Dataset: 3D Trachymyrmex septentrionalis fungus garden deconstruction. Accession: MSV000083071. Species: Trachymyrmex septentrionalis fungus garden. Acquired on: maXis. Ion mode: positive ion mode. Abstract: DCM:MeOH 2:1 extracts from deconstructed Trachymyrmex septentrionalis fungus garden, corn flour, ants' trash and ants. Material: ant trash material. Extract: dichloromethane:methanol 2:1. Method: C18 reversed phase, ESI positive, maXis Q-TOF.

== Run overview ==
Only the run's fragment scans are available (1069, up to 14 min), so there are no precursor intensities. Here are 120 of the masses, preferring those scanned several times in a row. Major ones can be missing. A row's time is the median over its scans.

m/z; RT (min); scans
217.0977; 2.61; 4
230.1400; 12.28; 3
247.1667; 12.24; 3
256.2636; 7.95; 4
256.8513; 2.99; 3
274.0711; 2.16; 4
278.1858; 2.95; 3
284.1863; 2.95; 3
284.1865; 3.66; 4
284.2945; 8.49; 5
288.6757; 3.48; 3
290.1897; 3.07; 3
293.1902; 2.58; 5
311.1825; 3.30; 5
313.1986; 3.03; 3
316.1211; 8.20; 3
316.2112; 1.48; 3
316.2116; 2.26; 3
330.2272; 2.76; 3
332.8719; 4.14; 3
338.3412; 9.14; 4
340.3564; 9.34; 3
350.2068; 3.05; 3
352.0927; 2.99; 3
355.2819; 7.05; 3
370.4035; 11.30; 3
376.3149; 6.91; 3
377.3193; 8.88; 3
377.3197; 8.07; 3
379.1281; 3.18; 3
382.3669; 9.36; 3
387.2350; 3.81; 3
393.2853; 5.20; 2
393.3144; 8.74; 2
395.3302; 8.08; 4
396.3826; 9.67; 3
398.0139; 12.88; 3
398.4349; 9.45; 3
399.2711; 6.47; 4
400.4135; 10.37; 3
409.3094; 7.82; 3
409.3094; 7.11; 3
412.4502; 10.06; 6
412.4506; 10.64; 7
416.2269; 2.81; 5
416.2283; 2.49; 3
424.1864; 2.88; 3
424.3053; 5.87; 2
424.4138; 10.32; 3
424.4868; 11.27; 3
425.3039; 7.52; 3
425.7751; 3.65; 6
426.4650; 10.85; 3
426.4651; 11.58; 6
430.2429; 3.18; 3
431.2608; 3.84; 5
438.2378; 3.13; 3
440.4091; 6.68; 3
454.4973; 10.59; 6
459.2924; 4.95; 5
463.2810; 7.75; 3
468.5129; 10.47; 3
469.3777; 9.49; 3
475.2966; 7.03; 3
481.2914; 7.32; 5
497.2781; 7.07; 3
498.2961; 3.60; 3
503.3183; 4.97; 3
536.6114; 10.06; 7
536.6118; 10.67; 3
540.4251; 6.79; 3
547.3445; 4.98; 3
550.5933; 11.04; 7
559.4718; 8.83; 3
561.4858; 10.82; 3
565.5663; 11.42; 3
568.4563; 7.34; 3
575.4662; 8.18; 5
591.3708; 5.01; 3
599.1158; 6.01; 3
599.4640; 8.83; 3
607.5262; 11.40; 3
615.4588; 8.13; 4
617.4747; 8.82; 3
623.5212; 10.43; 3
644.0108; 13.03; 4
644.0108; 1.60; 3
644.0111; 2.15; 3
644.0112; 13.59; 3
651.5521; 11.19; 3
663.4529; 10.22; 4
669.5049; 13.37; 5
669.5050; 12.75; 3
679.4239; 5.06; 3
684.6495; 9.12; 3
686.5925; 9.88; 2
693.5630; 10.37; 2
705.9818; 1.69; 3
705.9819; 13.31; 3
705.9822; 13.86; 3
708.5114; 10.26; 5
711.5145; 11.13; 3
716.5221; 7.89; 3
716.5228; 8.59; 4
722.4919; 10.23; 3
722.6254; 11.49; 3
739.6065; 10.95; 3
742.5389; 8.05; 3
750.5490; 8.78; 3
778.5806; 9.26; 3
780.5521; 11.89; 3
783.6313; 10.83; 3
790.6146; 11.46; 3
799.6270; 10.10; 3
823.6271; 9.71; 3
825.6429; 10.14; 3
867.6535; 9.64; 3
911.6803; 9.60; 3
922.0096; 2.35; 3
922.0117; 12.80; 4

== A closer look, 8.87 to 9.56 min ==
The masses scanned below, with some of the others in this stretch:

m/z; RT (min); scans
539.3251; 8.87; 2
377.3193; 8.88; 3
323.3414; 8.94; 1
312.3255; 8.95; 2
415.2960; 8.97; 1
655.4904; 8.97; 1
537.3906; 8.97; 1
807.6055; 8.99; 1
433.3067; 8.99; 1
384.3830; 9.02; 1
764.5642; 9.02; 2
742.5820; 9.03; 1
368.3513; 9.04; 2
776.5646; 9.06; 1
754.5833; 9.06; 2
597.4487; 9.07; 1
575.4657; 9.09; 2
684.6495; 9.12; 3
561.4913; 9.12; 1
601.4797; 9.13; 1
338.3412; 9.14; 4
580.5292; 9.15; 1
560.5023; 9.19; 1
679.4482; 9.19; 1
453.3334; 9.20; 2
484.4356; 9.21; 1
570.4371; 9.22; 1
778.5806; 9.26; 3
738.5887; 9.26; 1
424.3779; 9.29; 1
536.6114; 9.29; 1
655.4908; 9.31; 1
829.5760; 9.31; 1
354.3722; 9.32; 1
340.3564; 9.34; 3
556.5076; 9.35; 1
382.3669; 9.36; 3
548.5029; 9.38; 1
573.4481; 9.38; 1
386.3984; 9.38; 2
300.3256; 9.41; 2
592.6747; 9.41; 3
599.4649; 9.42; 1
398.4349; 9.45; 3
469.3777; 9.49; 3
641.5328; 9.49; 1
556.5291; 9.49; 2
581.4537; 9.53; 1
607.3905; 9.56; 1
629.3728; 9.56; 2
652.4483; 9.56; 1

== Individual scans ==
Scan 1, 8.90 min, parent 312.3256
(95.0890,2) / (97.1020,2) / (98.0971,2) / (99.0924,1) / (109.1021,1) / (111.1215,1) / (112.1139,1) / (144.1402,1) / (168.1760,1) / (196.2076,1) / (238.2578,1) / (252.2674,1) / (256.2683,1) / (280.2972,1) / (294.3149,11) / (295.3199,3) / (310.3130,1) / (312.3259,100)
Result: C20H42NO+; most likely C20H41NO as [M+H]+. No structure assigned. Estimated probability 0.88.
Fragment ions:
  97.1020 = C7H13+
  98.0971 = C6H12N+
  109.1021 = C8H13+
  252.2674 = C17H34N+
  294.3149 = C20H40N+
  312.3259 = C20H42NO+ (precursor)

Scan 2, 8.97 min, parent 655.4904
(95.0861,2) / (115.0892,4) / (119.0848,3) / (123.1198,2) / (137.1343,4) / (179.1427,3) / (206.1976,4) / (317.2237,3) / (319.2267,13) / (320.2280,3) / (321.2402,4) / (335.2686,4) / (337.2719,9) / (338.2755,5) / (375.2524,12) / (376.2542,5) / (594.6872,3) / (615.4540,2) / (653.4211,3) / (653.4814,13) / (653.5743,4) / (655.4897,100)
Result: Best ion formula, uncertain: C39H68NaO6+. This spectrum alone may not be enough to confirm it.

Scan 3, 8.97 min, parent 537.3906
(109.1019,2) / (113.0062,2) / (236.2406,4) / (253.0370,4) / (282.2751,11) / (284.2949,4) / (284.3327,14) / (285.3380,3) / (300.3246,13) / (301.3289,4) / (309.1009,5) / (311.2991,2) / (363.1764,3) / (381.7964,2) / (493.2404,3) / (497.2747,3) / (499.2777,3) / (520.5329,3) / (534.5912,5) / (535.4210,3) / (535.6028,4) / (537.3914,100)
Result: Fragments with one fitting formula: 109.1019 C8H13+.

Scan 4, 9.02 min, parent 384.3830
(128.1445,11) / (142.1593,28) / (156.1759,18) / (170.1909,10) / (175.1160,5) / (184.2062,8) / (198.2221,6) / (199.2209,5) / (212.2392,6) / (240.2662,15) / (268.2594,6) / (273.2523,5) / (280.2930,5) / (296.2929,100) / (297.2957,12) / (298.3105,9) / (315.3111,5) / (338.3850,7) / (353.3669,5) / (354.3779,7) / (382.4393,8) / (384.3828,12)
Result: C24H50NO2+; most likely C24H49NO2 as [M+H]+. No structure assigned. Estimated probability 0.83.
Structure candidates for C24H49NO2 [M+H]+, most likely first:
  0.05 4-methyl-2-(octadecylamino)pentanoic acid, CCCCCCCCCCCCCCCCCCNC(CC(C)C)C(=O)O
  0.05 3-methyl-2-(octadecylamino)pentanoic acid, CCCCCCCCCCCCCCCCCCNC(C(=O)O)C(C)CC
  0.90 something else
Fragment ions:
  128.1445 = C8H18N+
  142.1593 = C9H20N+
  170.1909 = C11H24N+
  184.2062 = C12H26N+
  198.2221 = C13H28N+
  296.2929 = C19H38NO+
  298.3105 = C19H40NO+
  384.3828 = C24H50NO2+ (precursor)

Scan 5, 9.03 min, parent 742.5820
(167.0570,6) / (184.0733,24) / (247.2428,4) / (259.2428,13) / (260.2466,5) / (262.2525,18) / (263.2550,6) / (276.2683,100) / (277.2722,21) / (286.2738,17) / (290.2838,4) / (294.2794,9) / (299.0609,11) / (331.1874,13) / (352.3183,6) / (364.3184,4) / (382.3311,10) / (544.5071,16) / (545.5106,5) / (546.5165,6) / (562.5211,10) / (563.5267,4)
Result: [M+H]+ of HexCer 36:2;O3, C42H79NO9. Estimated probability 0.94.
Fragment ions:
  247.2428 = C18H31+
  259.2428 = C19H31+
  262.2525 = C18H32N+
  276.2683 = C19H34N+
  286.2738 = C17H36NO2+
  290.2838 = C20H36N+
  294.2794 = C19H36NO+
  382.3311 = C23H44NO3+
  544.5071 = C36H66NO2+
  562.5211 = C36H68NO3+

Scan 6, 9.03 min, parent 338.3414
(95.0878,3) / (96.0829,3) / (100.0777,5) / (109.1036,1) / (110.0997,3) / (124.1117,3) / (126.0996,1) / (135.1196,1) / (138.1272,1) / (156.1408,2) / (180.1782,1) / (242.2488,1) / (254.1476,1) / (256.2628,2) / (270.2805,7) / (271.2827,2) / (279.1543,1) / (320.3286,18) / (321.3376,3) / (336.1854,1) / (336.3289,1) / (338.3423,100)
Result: Ion formula C22H44NO+; adduct and structure open. This scan alone may not settle the call.

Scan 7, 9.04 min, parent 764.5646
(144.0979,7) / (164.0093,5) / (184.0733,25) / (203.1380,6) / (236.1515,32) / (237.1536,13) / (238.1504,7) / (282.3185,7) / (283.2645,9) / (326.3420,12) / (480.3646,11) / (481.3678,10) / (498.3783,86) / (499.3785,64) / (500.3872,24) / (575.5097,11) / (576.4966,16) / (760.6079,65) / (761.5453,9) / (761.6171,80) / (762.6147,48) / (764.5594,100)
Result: Comes out with scan 5, and together they fit one molecule, C42H79NO9, as [M+H]+ there and [M+Na]+ here. The ion is then C42H79NNaO9+.

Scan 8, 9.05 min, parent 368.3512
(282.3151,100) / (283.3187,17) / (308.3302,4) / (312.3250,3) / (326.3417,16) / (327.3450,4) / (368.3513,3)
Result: Ion formula C23H46NO2+; adduct and structure open. Estimated probability 0.99.
Fragment ions:
  282.3151 = C19H40N+
  326.3417 = C21H44NO+
  368.3513 = C23H46NO2+ (precursor)

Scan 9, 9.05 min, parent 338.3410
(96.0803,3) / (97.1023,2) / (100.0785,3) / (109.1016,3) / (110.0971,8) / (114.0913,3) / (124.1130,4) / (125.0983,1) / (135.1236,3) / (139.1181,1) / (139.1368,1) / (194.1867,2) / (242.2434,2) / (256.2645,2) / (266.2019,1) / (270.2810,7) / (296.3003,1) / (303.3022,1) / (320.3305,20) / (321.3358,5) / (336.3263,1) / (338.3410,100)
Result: Ion formula C22H44NO+; adduct and structure open. This scan alone may not settle the call. Estimated probability 0.92.
Fragment ions:
  96.0803 = C6H10N+
  97.1023 = C7H13+
  109.1016 = C8H13+
  110.0971 = C7H12N+
  114.0913 = C6H12NO+
  124.1130 = C8H14N+
  256.2645 = C16H34NO+
  320.3305 = C22H42N+
  338.3410 = C22H44NO+ (precursor)

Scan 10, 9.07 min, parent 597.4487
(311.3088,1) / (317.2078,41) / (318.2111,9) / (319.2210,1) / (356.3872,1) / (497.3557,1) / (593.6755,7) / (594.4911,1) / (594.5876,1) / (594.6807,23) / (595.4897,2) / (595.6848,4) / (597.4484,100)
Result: Best ion formula, uncertain: C36H62NaO5+. Estimated probability 0.61.
Fragment ions:
  317.2078 = C18H30NaO3+
  597.4484 = C36H62NaO5+ (precursor)

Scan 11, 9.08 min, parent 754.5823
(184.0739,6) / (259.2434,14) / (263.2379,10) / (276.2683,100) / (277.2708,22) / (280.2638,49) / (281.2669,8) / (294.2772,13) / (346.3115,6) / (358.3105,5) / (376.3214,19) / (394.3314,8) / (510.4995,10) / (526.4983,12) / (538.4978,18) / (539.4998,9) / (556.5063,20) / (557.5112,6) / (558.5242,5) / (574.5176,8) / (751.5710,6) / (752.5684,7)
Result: C43H80NO9+; most likely C43H79NO9 as [M+H]+. No structure assigned. Estimated probability 0.98.
Fragment ions:
  259.2434 = C19H31+
  263.2379 = C18H31O+
  276.2683 = C19H34N+
  280.2638 = C18H34NO+
  294.2772 = C19H36NO+
  346.3115 = C23H40NO+
  358.3105 = C24H40NO+
  376.3214 = C24H42NO2+
  394.3314 = C24H44NO3+
  526.4983 = C36H64NO+
  558.5242 = C37H68NO2+
  574.5176 = C37H68NO3+

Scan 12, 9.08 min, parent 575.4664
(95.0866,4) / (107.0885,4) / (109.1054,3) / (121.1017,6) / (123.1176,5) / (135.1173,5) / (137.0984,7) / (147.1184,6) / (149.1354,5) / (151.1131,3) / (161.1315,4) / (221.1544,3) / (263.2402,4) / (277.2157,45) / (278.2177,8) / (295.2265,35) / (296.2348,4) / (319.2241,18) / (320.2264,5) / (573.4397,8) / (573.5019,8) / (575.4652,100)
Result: Best ion formula, uncertain: C36H63O5+. This scan alone may not settle the call. Estimated probability 0.85.
Fragment ions:
  95.0866 = C7H11+
  121.1017 = C9H13+
  123.1176 = C9H15+
  135.1173 = C10H15+
  161.1315 = C12H17+
  221.1544 = C14H21O2+
  277.2157 = C18H29O2+
  295.2265 = C18H31O3+
  575.4652 = C36H63O5+ (precursor)

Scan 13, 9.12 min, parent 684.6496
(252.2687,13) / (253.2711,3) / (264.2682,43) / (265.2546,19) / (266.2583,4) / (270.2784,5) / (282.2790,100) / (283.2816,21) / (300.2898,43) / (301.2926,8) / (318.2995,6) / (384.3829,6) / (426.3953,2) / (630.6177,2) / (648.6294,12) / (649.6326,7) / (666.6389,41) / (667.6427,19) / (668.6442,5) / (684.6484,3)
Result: Tentatively the lipid Cer 42:0;O4 (C42H85NO5, [M+H]+). Estimated probability 0.53.
Fragment ions:
  252.2687 = C17H34N+
  264.2682 = C18H34N+
  270.2784 = C17H36NO+
  282.2790 = C18H36NO+
  300.2898 = C18H38NO2+
  318.2995 = C18H40NO3+
  384.3829 = C24H50NO2+
  648.6294 = C42H82NO3+
  666.6389 = C42H84NO4+
  684.6484 = C42H86NO5+ (precursor)

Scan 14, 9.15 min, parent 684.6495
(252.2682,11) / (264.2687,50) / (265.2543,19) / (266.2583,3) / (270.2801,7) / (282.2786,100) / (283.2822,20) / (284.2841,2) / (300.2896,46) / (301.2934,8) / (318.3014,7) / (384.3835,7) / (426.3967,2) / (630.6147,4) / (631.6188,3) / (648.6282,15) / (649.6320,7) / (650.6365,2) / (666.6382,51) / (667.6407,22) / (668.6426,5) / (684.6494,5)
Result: Tentatively the lipid Cer 42:0;O4 (C42H85NO5, [M+H]+). Estimated probability 0.53.
Fragment ions:
  252.2682 = C17H34N+
  264.2687 = C18H34N+
  265.2543 = C18H33O+
  270.2801 = C17H36NO+
  282.2786 = C18H36NO+
  300.2896 = C18H38NO2+
  318.3014 = C18H40NO3+
  384.3835 = C24H50NO2+
  648.6282 = C42H82NO3+
  666.6382 = C42H84NO4+
  684.6494 = C42H86NO5+ (precursor)

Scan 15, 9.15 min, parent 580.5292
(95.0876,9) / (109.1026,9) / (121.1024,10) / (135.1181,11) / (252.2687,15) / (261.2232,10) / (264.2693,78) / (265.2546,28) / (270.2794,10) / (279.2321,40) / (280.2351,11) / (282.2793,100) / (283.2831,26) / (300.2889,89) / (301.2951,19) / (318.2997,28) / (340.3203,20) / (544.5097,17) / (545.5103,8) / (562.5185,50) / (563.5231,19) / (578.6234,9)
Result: C36H70NO4+; most likely C36H69NO4 as [M+H]+. No structure assigned. Estimated probability 0.97.
Fragment ions:
  252.2687 = C17H34N+
  264.2693 = C18H34N+
  270.2794 = C17H36NO+
  279.2321 = C18H31O2+
  282.2793 = C18H36NO+
  300.2889 = C18H38NO2+
  318.2997 = C18H40NO3+
  340.3203 = C21H42NO2+
  544.5097 = C36H66NO2+
  562.5185 = C36H68NO3+

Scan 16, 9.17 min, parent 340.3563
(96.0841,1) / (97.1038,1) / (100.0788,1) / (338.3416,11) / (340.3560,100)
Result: Ion formula C22H46NO+; adduct and structure open.

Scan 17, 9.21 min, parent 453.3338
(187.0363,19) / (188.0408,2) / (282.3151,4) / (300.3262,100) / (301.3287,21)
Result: Best ion formula, uncertain: C28H46NaO3+. This scan alone may not settle the call. Much of the strong signal is not assigned to this ion.

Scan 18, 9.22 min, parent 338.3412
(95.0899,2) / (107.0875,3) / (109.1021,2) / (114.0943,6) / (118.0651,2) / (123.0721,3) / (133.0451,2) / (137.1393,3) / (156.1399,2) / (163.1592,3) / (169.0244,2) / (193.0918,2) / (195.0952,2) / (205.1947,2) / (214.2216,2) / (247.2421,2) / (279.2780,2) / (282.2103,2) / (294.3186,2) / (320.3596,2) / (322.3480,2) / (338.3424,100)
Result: Best ion formula, uncertain: C22H44NO+. This scan alone may not settle the call.

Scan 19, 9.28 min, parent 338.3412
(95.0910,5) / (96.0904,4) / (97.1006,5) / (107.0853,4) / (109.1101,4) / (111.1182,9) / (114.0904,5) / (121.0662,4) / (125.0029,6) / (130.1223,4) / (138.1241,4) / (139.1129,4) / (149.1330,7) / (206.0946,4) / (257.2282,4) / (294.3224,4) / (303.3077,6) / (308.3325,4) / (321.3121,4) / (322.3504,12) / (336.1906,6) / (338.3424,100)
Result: Best ion formula, uncertain: C22H44NO+.

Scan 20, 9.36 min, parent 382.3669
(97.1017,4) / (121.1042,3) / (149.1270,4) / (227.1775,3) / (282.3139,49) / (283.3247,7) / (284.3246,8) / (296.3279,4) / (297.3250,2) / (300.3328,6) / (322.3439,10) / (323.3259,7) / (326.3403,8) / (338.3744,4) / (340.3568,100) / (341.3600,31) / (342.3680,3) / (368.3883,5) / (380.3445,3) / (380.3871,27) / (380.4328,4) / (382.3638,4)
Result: Ion formula C24H48NO2+; adduct and structure open. This scan alone may not settle the call. Estimated probability 0.97.
Fragment ions:
  97.1017 = C7H13+
  282.3139 = C19H40N+
  326.3403 = C21H44NO+
  340.3568 = C22H46NO+
  382.3638 = C24H48NO2+ (precursor)

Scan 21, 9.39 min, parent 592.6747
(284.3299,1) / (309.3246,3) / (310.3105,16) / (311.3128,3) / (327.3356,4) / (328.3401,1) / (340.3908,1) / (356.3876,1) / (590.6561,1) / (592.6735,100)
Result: Best ion formula, uncertain: C41H86N+.

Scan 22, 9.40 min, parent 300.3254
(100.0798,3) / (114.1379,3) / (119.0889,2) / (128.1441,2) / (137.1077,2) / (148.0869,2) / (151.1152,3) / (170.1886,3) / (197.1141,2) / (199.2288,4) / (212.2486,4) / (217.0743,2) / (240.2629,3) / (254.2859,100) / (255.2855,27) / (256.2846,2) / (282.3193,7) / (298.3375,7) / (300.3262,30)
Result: Tentative formulas, best first: C19H42NO+, score 0.29.

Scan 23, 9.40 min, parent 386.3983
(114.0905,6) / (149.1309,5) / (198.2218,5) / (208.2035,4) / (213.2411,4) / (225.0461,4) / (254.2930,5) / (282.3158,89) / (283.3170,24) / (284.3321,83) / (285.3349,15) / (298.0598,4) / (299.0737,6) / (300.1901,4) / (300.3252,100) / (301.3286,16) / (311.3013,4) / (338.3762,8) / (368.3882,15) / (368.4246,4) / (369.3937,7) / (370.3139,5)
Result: Best ion formula, uncertain: C24H52NO2+. Estimated probability 0.76.
Fragment ions:
  114.0905 = C6H12NO+
  198.2218 = C13H28N+
  282.3158 = C19H40N+
  284.3321 = C19H42N+
  300.3252 = C19H42NO+
  338.3762 = C23H48N+
  368.3882 = C24H50NO+

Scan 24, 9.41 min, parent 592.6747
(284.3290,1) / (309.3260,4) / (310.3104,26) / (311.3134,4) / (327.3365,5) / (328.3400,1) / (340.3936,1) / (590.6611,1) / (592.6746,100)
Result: Best ion formula, uncertain: C41H86N+.

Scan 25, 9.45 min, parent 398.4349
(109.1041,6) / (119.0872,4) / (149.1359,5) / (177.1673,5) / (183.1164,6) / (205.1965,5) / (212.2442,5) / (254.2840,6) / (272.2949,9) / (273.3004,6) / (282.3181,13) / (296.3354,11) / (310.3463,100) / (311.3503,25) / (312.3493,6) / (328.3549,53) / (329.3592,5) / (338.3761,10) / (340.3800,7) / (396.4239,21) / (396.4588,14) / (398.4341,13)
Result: Ion formula C26H56NO+; adduct and structure open. This scan alone may not settle the call.

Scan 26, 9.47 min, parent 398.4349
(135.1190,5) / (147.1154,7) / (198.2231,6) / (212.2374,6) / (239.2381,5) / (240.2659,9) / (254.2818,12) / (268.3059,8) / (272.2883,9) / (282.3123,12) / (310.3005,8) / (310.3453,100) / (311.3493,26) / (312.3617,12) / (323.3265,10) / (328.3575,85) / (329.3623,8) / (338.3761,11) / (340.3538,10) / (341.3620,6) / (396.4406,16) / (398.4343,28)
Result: Best ion formula, uncertain: C26H56NO+. Estimated probability 0.84.
Fragment ions:
  212.2374 = C14H30N+
  310.3453 = C21H44N+
  312.3617 = C21H46N+
  328.3575 = C21H46NO+
  338.3761 = C23H48N+
  398.4343 = C26H56NO+ (precursor)

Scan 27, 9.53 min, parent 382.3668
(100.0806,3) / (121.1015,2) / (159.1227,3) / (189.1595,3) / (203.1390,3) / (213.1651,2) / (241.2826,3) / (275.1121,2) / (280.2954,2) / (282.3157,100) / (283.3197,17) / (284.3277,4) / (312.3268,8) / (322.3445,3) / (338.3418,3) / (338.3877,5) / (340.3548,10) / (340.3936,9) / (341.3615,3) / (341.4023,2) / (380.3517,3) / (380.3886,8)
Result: Ion formula C24H48NO2+; adduct and structure open. This scan alone may not settle the call. Estimated probability 0.97.
Fragment ions:
  282.3157 = C19H40N+
  312.3268 = C20H42NO+

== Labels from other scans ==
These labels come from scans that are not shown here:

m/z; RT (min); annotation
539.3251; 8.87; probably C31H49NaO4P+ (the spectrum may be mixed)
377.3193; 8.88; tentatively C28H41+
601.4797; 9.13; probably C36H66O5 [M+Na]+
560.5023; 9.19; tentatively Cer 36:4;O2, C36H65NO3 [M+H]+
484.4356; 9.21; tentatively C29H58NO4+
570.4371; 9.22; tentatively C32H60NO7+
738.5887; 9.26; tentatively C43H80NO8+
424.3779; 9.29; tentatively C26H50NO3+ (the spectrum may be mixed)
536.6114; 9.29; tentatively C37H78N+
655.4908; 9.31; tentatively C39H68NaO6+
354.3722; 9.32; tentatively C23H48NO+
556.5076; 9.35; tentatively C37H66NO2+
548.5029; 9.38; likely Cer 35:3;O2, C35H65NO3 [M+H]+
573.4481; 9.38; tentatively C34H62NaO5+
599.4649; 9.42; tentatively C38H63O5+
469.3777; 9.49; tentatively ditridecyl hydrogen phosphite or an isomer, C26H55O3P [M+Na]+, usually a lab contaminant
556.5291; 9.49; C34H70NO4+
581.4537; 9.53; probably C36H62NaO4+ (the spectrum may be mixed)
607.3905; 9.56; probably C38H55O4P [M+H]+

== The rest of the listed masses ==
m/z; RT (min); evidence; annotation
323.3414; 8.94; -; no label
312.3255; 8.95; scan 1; probably C20H41NO [M+H]+
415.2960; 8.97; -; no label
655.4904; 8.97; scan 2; tentatively C39H68NaO6+
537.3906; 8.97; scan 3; no label
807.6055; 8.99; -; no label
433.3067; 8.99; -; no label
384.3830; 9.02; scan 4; probably C24H49NO2 [M+H]+
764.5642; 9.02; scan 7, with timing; probably [M+Na]+ of the molecule that gives 742.5820 (HexCer 36:2;O3)
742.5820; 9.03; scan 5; HexCer 36:2;O3, C42H79NO9 [M+H]+
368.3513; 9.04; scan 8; C23H46NO2+
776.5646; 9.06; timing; probably [M+Na]+ of the molecule that gives 754.5833 (C43H79NO9)
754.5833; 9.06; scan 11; probably C43H79NO9 [M+H]+
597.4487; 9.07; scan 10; tentatively C36H62NaO5+
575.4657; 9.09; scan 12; tentatively C36H63O5+
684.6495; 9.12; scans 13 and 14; tentatively Cer 42:0;O4, C42H85NO5 [M+H]+
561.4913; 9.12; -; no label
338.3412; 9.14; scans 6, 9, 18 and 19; probably C22H44NO+
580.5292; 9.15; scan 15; probably C36H69NO4 [M+H]+
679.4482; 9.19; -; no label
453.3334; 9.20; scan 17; tentatively C28H46NaO3+ (the spectrum may be mixed)
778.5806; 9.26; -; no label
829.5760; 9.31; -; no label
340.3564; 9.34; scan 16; probably C22H46NO+
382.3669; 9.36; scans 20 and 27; probably C24H48NO2+
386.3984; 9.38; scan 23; tentatively C24H52NO2+
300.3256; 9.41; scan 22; no label
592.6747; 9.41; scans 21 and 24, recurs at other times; tentatively C41H86N+ (perhaps background, or a peak's tail)
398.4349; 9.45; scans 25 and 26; probably C26H56NO+
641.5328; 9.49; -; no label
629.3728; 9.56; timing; probably [M+Na]+ of the molecule that gives 607.3905 (C38H55O4P)
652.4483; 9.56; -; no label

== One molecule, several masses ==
- At 9.03 min, 2 masses probably come from one molecule, HexCer 36:2;O3 (C42H79NO9): 742.5820 [M+H]+ and 764.5642 [M+Na]+.
- At 9.06 min, 2 masses probably come from one molecule, C43H79NO9: 754.5833 [M+H]+ and 776.5646 [M+Na]+.
- At 9.56 min, 2 masses probably come from one molecule, C38H55O4P: 607.3905 [M+H]+ and 629.3728 [M+Na]+.